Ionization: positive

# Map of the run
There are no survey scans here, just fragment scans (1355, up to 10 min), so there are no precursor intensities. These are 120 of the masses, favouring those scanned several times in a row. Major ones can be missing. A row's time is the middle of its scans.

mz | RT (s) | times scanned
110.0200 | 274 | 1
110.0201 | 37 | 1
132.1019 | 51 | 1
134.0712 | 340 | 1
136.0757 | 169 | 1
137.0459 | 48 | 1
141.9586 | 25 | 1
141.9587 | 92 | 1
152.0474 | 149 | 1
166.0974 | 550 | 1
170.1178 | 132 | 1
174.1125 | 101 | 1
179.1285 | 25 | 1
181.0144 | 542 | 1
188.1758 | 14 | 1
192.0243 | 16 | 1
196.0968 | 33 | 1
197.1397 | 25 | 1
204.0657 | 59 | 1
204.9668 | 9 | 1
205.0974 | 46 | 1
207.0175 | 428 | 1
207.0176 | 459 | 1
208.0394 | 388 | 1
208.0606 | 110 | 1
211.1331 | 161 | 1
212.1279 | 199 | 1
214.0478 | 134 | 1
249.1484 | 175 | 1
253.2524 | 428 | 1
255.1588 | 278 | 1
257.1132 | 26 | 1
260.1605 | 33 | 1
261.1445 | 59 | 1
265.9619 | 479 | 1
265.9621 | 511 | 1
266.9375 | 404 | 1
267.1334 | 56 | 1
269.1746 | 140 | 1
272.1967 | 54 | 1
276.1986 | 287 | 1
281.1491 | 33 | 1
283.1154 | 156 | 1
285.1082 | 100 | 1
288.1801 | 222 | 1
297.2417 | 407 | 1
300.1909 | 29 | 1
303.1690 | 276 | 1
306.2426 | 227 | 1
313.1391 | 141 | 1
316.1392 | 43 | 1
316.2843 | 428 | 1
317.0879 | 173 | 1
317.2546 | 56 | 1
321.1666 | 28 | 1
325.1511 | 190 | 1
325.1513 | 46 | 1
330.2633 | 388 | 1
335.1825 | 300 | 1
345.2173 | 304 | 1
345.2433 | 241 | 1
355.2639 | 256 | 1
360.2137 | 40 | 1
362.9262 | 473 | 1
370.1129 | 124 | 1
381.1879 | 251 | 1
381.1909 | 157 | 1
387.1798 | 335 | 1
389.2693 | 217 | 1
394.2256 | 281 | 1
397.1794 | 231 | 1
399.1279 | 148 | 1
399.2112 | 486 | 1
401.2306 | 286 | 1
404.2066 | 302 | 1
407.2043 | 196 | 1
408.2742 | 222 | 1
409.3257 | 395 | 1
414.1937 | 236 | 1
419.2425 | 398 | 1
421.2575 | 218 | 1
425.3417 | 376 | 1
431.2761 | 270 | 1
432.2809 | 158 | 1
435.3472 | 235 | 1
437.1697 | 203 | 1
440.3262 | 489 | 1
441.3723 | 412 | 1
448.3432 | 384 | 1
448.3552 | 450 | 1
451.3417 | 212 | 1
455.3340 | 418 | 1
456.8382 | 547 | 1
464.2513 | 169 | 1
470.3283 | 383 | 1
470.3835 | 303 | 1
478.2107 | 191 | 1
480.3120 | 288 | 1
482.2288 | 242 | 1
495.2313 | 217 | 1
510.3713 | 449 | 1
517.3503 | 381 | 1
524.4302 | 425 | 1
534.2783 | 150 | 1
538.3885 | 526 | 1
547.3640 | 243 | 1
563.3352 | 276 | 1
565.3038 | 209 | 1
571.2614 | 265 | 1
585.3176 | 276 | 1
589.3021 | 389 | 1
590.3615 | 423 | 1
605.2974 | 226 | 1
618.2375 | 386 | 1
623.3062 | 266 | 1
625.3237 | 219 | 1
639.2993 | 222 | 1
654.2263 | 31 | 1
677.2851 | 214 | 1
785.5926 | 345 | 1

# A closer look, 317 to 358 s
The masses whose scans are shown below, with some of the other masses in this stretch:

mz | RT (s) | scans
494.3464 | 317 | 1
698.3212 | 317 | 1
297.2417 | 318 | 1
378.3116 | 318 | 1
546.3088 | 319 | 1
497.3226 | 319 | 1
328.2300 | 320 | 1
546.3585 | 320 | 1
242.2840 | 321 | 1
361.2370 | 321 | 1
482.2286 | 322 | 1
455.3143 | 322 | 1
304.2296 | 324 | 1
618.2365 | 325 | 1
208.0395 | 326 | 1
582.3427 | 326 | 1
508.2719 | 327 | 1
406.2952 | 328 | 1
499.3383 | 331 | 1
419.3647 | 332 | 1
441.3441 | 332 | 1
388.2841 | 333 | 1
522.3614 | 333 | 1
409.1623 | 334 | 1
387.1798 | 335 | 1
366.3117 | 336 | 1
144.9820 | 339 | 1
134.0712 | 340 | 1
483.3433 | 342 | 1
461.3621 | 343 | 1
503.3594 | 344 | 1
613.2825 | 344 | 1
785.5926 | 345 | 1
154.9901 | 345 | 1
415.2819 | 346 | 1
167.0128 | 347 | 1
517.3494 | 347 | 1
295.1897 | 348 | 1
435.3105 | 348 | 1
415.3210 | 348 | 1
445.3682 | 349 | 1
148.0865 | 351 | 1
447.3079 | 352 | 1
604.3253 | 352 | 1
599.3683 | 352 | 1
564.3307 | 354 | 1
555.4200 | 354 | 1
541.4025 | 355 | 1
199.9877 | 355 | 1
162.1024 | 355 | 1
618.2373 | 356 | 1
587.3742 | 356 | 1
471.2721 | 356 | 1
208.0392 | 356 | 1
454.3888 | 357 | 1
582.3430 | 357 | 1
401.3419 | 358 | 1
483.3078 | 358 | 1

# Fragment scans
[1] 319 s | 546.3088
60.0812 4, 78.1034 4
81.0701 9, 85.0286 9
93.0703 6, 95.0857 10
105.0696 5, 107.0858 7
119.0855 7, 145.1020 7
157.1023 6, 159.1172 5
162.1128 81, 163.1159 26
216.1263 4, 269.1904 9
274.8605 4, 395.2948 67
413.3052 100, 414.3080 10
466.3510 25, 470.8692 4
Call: The ion is C27H48NO8S+.

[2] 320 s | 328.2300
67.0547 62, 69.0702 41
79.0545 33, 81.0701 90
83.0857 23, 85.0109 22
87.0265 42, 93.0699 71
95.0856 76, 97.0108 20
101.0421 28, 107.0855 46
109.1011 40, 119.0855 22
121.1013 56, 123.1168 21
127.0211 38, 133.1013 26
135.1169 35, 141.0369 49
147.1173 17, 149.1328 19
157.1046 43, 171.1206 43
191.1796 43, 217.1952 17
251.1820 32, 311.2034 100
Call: The ion is C18H34NO2S+.
Peak formulas, by exact mass:
  67.0547: C5H7+
  69.0702: C5H9+
  79.0545: C6H7+
  81.0701: C6H9+
  83.0857: C6H11+
  85.0109: C4H5S+
  87.0265: C4H7S+
  93.0699: C7H9+
  95.0856: C7H11+
  97.0108: C5H5S+
  101.0421: C5H9S+
  107.0855: C8H11+
  109.1011: C8H13+
  119.0855: C9H11+
  121.1013: C9H13+
  123.1168: C9H15+
  127.0211: C6H7OS+
  133.1013: C10H13+
  135.1169: C10H15+
  141.0369: C7H9OS+
  147.1173: C11H15+
  149.1328: C11H17+
  157.1046: C9H17S+
  171.1206: C10H19S+
  191.1796: C14H23+
  217.1952: C16H25+
  251.1820: C16H27S+
  311.2034: C18H31O2S+

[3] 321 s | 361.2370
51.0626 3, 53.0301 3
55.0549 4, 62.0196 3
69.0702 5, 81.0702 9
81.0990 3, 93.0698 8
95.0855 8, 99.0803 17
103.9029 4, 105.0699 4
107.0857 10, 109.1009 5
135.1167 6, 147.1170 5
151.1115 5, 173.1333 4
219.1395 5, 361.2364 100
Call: The ion is C22H33O4+.
Peak formulas, by exact mass:
  55.0549: C4H7+
  69.0702: C5H9+
  81.0702: C6H9+
  93.0698: C7H9+
  95.0855: C7H11+
  99.0803: C6H11O+
  105.0699: C8H9+
  107.0857: C8H11+
  109.1009: C8H13+
  135.1167: C10H15+
  147.1170: C11H15+
  151.1115: C10H15O+
  173.1333: C13H17+
  361.2364: C22H33O4+ (precursor)

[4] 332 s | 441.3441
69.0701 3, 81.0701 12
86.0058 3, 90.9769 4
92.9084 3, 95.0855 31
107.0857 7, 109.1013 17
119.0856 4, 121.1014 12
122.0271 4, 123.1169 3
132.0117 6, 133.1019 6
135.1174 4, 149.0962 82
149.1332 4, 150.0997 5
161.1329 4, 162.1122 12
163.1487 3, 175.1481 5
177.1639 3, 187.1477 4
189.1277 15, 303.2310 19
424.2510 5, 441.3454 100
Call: The ion is C26H46N2NaO2+. Another ion of the same compound would help confirm this.
Peak formulas, by exact mass:
  81.0701: C6H9+
  95.0855: C7H11+
  107.0857: C8H11+
  109.1013: C8H13+
  119.0856: C9H11+
  121.1014: C9H13+
  123.1169: C9H15+
  133.1019: C10H13+
  135.1174: C10H15+
  149.0962: C10H13O+
  149.1332: C11H17+
  161.1329: C12H17+
  175.1481: C13H19+
  187.1477: C14H19+
  189.1277: C13H17O+
  441.3454: C26H46N2NaO2+ (precursor)

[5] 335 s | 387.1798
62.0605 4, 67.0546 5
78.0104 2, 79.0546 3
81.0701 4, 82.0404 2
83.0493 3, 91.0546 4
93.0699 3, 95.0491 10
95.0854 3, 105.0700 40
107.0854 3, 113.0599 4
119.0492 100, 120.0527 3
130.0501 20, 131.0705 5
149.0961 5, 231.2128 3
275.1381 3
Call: C22H27O6+; most likely C22H26O6 as [M+H]+. No structure assigned. Class: Benzene and substituted derivatives.
Peak formulas, by exact mass:
  67.0546: C5H7+
  91.0546: C7H7+
  95.0491: C6H7O+
  105.0700: C8H9+
  119.0492: C8H7O+
  131.0705: C6H11O3+
  149.0961: C10H13O+

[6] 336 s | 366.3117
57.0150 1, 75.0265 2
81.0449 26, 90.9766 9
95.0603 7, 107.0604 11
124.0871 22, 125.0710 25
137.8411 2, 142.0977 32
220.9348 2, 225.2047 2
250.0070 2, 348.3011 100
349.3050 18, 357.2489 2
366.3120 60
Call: C21H40N3O2+; most likely C21H39N3O2 as [M+H]+. No structure assigned. Class: Fatty Acyls.
Candidates for C21H39N3O2 [M+H]+, with the chance of each:
  CCCCCCCCCCCCCCC(=O)NC(CO)Cc1cnc[nH]1 (in silico), p=17%
  other, p=83%
Peak formulas, by exact mass:
  81.0449: C4H5N2+
  95.0603: C5H7N2+
  107.0604: C6H7N2+
  124.0871: C6H10N3+
  125.0710: C6H9N2O+
  142.0977: C6H12N3O+
  348.3011: C21H38N3O+
  366.3120: C21H40N3O2+ (precursor)

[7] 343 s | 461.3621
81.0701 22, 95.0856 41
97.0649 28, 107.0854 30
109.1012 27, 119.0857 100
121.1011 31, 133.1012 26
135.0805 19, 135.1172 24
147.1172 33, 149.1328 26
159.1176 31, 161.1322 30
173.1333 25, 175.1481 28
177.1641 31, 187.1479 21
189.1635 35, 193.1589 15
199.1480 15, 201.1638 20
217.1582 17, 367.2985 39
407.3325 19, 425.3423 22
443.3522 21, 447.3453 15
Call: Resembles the [M+H-H2O]+ spectrum of Panaxatriol (CC1(C)CCCC(C)(C2CCC3(C)C2C(O)CC2C4(C)CCC(O)C(C)(C)C4C(O)CC23C)O1, m/z 459.3833); the precursor differs by +O -CH2. Ion formula C29H49O4+. Treat the relationship as a lead only.
Peak formulas, by exact mass:
  81.0701: C6H9+
  95.0856: C7H11+
  97.0649: C6H9O+
  107.0854: C8H11+
  109.1012: C8H13+
  119.0857: C9H11+
  121.1011: C9H13+
  133.1012: C10H13+
  135.0805: C9H11O+
  135.1172: C10H15+
  147.1172: C11H15+
  149.1328: C11H17+
  159.1176: C12H15+
  161.1322: C12H17+
  173.1333: C13H17+
  175.1481: C13H19+
  177.1641: C13H21+
  187.1479: C14H19+
  189.1635: C14H21+
  201.1638: C15H21+
  217.1582: C15H21O+
  407.3325: C29H43O+
  425.3423: C29H45O2+
  443.3522: C29H47O3+

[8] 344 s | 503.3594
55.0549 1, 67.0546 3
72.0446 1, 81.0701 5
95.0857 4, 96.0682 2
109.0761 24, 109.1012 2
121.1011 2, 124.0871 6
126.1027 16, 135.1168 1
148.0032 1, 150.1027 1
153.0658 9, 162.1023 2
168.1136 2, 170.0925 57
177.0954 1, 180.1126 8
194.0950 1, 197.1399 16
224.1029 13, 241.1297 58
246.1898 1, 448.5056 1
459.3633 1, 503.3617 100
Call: The ion is C28H47N4O4+.
Peak formulas, by exact mass:
  67.0546: C5H7+
  81.0701: C6H9+
  95.0857: C7H11+
  109.0761: C6H9N2+
  124.0871: C6H10N3+
  126.1027: C6H12N3+
  153.0658: C7H9N2O2+
  170.0925: C7H12N3O2+
  180.1126: C9H14N3O+
  197.1399: C9H17N4O+
  224.1029: C10H14N3O3+
  241.1297: C10H17N4O3+
  503.3617: C28H47N4O4+ (precursor)

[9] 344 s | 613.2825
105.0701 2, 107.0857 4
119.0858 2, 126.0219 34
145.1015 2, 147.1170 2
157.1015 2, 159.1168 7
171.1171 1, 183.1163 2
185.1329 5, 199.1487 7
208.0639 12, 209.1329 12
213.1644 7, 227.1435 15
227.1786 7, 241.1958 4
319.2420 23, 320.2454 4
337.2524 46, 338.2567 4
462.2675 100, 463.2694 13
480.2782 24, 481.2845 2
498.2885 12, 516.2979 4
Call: Tentatively 3-Sulfocholyltaurine, CC(CCC(=O)NCCS(=O)(=O)O)C1CCC2C3C(O)CC4CC(OS(=O)(=O)O)CCC4(C)C3CC(O)C12C or a related isomer (C26H45NO10S2, [M+NH4]+). Class: Steroids and steroid derivatives.
Candidates for C26H45NO10S2 [M+NH4]+, with the chance of each:
  3-Sulfocholyltaurine, CC(CCC(=O)NCCS(=O)(=O)O)C1CCC2C3C(O)CC4CC(OS(=O)(=O)O)CCC4(C)C3CC(O)C12C, p=28%
  CC(CCC(=O)NCCS(=O)(=O)O)C1CCC2C3C(OS(=O)(=O)O)CC4CC(O)CCC4(C)C3CC(O)C12C, p=14%
  CC(CCC(=O)NCCS(=O)(=O)O)C1CCC2C3C(O)CC4CC(O)CCC4(C)C3CC(OS(=O)(=O)O)C12C (in silico), p=3%
  other, p=55%
Peak formulas, by exact mass:
  107.0857: C8H11+
  126.0219: C2H8NO3S+
  159.1168: C12H15+
  185.1329: C14H17+
  199.1487: C15H19+
  208.0639: C7H14NO4S+
  213.1644: C16H21+
  227.1435: C16H19O+
  227.1786: C17H23+
  241.1958: C18H25+
  462.2675: C22H40NO9+
  480.2782: C22H42NO10+
  516.2979: C26H46NO7S+

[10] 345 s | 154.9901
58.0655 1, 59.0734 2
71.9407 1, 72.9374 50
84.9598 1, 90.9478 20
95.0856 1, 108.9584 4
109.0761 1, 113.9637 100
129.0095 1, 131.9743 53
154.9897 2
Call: Likely inorganic or metal-containing ion.

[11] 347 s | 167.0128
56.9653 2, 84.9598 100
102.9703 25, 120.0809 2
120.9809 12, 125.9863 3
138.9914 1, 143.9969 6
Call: Likely inorganic or metal-containing ion.

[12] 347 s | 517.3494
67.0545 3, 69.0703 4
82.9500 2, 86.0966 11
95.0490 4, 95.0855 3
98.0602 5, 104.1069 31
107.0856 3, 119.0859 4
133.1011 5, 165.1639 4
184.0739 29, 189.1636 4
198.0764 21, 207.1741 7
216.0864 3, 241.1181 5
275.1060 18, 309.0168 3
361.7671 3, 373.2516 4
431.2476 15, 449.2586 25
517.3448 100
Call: Small ions: 165.1639 C12H21+, 133.1011 C10H13+, 119.0859 C9H11+, 107.0856 C8H11+, 104.1069 C5H14NO+, 95.0855 C7H11+, 86.0966 C5H12N+, 69.0703 C5H9+, 67.0545 C5H7+.

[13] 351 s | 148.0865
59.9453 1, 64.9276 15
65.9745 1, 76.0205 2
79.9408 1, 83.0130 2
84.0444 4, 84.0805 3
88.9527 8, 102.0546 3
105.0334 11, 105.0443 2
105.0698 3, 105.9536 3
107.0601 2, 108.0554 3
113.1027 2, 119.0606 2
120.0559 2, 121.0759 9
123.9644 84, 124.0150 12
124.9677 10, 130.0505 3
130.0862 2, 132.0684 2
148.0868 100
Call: Tentative composition C8H10N3+. A better scan would help confirm this.

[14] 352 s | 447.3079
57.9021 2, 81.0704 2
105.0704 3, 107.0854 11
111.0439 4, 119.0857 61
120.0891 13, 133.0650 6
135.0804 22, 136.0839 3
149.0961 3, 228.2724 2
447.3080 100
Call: Small ions: 119.0857 C9H11+, 107.0854 C8H11+. Formula candidates: C22H43N2O7+, score 0.08.

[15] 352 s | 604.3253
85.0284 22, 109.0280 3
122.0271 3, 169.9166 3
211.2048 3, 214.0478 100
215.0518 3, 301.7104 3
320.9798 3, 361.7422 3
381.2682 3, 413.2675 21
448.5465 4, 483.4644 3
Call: Tentative composition C34H47NNaO7+.
Candidates for C34H47NO7 [M+Na]+, with the chance of each:
  CC(CCC(=O)O)C1CCC2C3C(O)CC4CC(OC(=O)CC5C(=O)Nc6ccccc65)CCC4(C)C3CC(O)C12C (in silico), p=23%
  other, p=77%
Peak formulas, by exact mass:
  85.0284: C4H5O2+
  214.0478: C10H9NNaO3+

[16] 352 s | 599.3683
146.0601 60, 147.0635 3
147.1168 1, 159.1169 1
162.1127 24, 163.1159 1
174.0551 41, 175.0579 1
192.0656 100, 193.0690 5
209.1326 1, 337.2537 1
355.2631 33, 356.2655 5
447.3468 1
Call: Tentative composition C34H51N2O7+.
Candidates for C34H47NO7 [M+NH4]+, with the chance of each:
  CC(CCC(=O)O)C1CCC2C3C(O)CC4CC(OC(=O)CC5C(=O)Nc6ccccc65)CCC4(C)C3CC(O)C12C (in silico), p=21%
  other, p=79%
Peak formulas, by exact mass:
  146.0601: C9H8NO+
  162.1127: C7H16NO3+
  174.0551: C10H8NO2+
  192.0656: C10H10NO3+
  355.2631: C24H35O2+

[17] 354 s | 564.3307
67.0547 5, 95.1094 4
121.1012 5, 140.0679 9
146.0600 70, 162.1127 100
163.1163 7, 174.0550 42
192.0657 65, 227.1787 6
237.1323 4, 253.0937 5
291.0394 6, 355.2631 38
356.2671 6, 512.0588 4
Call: C34H46NO6+; most likely C34H45NO6 as [M+H]+. No structure assigned. Class: Steroids and steroid derivatives.
Candidates for C34H45NO6 [M+H]+, with the chance of each:
  CC(CCC(=O)O)C1CCC2C3C(=O)CC4CC(OC(=O)CC5C(=O)Nc6ccccc65)CCC4(C)C3CCC12C (in silico), p=14%
  CC(CCC(=O)O)C1CCC2C3CCC4CC(OC(=O)CC5C(=O)Nc6ccccc65)CCC4(C)C3CC(=O)C12C (in silico), p=5%
  other, p=81%
Peak formulas, by exact mass:
  67.0547: C5H7+
  121.1012: C9H13+
  146.0600: C9H8NO+
  162.1127: C7H16NO3+
  174.0550: C10H8NO2+
  192.0657: C10H10NO3+
  227.1787: C17H23+
  355.2631: C24H35O2+

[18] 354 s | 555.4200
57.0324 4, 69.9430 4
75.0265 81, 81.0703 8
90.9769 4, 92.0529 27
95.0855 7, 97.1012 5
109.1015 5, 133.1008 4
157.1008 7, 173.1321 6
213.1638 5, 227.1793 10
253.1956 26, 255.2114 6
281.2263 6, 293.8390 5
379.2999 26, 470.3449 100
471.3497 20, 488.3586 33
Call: Small ions: 173.1321 C13H17+, 157.1008 C12H13+, 95.0855 C7H11+, 81.0703 C6H9+.

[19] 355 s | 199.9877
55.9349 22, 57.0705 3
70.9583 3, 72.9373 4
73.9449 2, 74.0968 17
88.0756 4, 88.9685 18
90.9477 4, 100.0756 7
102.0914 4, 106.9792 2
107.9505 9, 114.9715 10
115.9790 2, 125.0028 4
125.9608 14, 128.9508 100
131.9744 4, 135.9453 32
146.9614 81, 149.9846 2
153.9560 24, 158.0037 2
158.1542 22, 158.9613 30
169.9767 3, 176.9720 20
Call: Likely inorganic or metal-containing ion.

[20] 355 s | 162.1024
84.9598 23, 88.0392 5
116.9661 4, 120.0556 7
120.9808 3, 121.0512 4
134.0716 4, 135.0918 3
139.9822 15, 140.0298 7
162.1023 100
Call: Likely inorganic or metal-containing ion. A better scan would help confirm this.

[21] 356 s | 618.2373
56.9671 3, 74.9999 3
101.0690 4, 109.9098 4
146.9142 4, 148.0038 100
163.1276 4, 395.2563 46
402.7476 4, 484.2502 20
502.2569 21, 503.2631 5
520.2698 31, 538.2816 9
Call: Tentatively 3-Sulfocholyltaurine, CC(CCC(=O)NCCS(=O)(=O)O)C1CCC2C3C(O)CC4CC(OS(=O)(=O)O)CCC4(C)C3CC(O)C12C or a related isomer (C26H45NO10S2, [M+Na]+).
Candidates for C26H45NO10S2 [M+Na]+, with the chance of each:
  3-Sulfocholyltaurine, CC(CCC(=O)NCCS(=O)(=O)O)C1CCC2C3C(O)CC4CC(OS(=O)(=O)O)CCC4(C)C3CC(O)C12C, p=14%
  CC(CCC(=O)NCCS(=O)(=O)O)C1CCC2C3C(OS(=O)(=O)O)CC4CC(O)CCC4(C)C3CC(O)C12C, p=9%
  CC(CCC(=O)NCCS(=O)(=O)O)C1CCC2C3C(OS(=O)(=O)O)C(O)C4CC(O)CCC4(C)C3CCC12C, p=7%
  other, p=70%
Peak formulas, by exact mass:
  520.2698: C26H43NNaO6S+
  538.2816: C26H45NNaO7S+

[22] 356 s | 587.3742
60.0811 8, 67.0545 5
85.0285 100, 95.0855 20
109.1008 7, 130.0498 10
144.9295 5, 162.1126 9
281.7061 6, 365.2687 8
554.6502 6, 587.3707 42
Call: Small ions: 130.0498 C5H8NO3+, 109.1008 C8H13+, 95.0855 C7H11+, 85.0285 C4H5O2+, 67.0545 C5H7+, 60.0811 C3H10N+.

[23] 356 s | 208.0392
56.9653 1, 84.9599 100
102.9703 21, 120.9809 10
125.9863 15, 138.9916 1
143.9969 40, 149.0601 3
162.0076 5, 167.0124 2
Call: Reads as calcium adduct ion (CaC7H10N3O2+).

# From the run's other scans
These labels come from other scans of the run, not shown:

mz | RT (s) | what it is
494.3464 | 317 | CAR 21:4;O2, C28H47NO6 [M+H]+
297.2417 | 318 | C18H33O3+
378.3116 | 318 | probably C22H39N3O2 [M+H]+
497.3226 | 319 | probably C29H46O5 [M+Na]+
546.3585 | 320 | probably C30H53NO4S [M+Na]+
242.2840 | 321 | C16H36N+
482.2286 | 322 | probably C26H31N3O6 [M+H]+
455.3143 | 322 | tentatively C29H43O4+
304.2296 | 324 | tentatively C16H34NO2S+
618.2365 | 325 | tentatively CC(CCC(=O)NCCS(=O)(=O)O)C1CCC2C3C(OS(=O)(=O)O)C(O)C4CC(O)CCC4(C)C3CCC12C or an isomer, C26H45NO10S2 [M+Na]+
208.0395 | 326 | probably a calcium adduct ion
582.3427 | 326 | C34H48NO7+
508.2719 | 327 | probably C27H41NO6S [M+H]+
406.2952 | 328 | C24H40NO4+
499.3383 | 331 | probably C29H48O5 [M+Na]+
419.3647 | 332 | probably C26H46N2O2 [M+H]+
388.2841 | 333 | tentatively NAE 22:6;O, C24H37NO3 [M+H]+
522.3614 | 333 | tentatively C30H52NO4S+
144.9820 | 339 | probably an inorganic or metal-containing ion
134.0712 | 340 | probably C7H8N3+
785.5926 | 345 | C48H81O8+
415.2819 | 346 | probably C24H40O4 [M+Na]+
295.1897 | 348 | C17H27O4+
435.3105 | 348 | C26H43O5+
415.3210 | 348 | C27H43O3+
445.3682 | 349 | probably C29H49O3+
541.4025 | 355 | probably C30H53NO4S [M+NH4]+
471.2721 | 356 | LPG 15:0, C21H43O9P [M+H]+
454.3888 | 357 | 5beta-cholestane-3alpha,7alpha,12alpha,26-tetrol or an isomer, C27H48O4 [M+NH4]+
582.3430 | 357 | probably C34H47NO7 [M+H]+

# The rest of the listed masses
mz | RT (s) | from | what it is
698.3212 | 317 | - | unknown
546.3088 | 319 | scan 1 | probably C27H48NO8S+
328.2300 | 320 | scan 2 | C18H34NO2S+
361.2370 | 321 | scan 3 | C22H33O4+
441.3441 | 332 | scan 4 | probably C26H46N2NaO2+
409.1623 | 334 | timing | probably [M+Na]+ of the molecule that gives 387.1798 (C22H26O6)
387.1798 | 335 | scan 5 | probably C22H26O6 [M+H]+
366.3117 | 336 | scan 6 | probably C21H39N3O2 [M+H]+
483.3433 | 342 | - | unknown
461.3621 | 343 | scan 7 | C29H49O4+
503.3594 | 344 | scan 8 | C28H47N4O4+
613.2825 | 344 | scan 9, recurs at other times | tentatively 3-Sulfocholyltaurine or an isomer, C26H45NO10S2 [M+NH4]+ (perhaps background, or a peak's tail)
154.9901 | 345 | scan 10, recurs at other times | probably an inorganic or metal-containing ion (perhaps background, or a peak's tail)
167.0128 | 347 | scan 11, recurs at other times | probably an inorganic or metal-containing ion (perhaps background, or a peak's tail)
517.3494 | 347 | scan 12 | unknown
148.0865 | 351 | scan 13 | tentatively C8H10N3+
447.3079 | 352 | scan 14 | unknown
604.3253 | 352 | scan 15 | tentatively C34H47NNaO7+
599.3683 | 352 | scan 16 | tentatively C34H51N2O7+
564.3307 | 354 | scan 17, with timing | probably [M+H-H2O]+ of the molecule that gives 582.3430 (C34H47NO7)
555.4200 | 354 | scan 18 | unknown
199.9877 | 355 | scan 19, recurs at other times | probably an inorganic or metal-containing ion (perhaps background, or a peak's tail)
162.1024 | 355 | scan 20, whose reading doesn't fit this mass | unknown
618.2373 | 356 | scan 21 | tentatively 3-Sulfocholyltaurine or an isomer, C26H45NO10S2 [M+Na]+
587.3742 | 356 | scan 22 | unknown
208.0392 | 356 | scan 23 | probably a calcium adduct ion
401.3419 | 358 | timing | probably [M+H-2H2O]+ of the molecule that gives 454.3888 (C27H48O4)
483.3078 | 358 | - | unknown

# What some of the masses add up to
- At 335 s, 2 masses probably come from one molecule, C22H26O6: 387.1798 [M+H]+ and 409.1623 [M+Na]+.
- At 357 s, 2 masses probably come from one molecule, 5beta-cholestane-3alpha,7alpha,12alpha,26-tetrol or an isomer (C27H48O4): 454.3888 [M+NH4]+ and 401.3419 [M+H-2H2O]+.
- At 357 s, 2 masses probably come from one molecule, C34H47NO7: 582.3430 [M+H]+ and 564.3307 [M+H-H2O]+.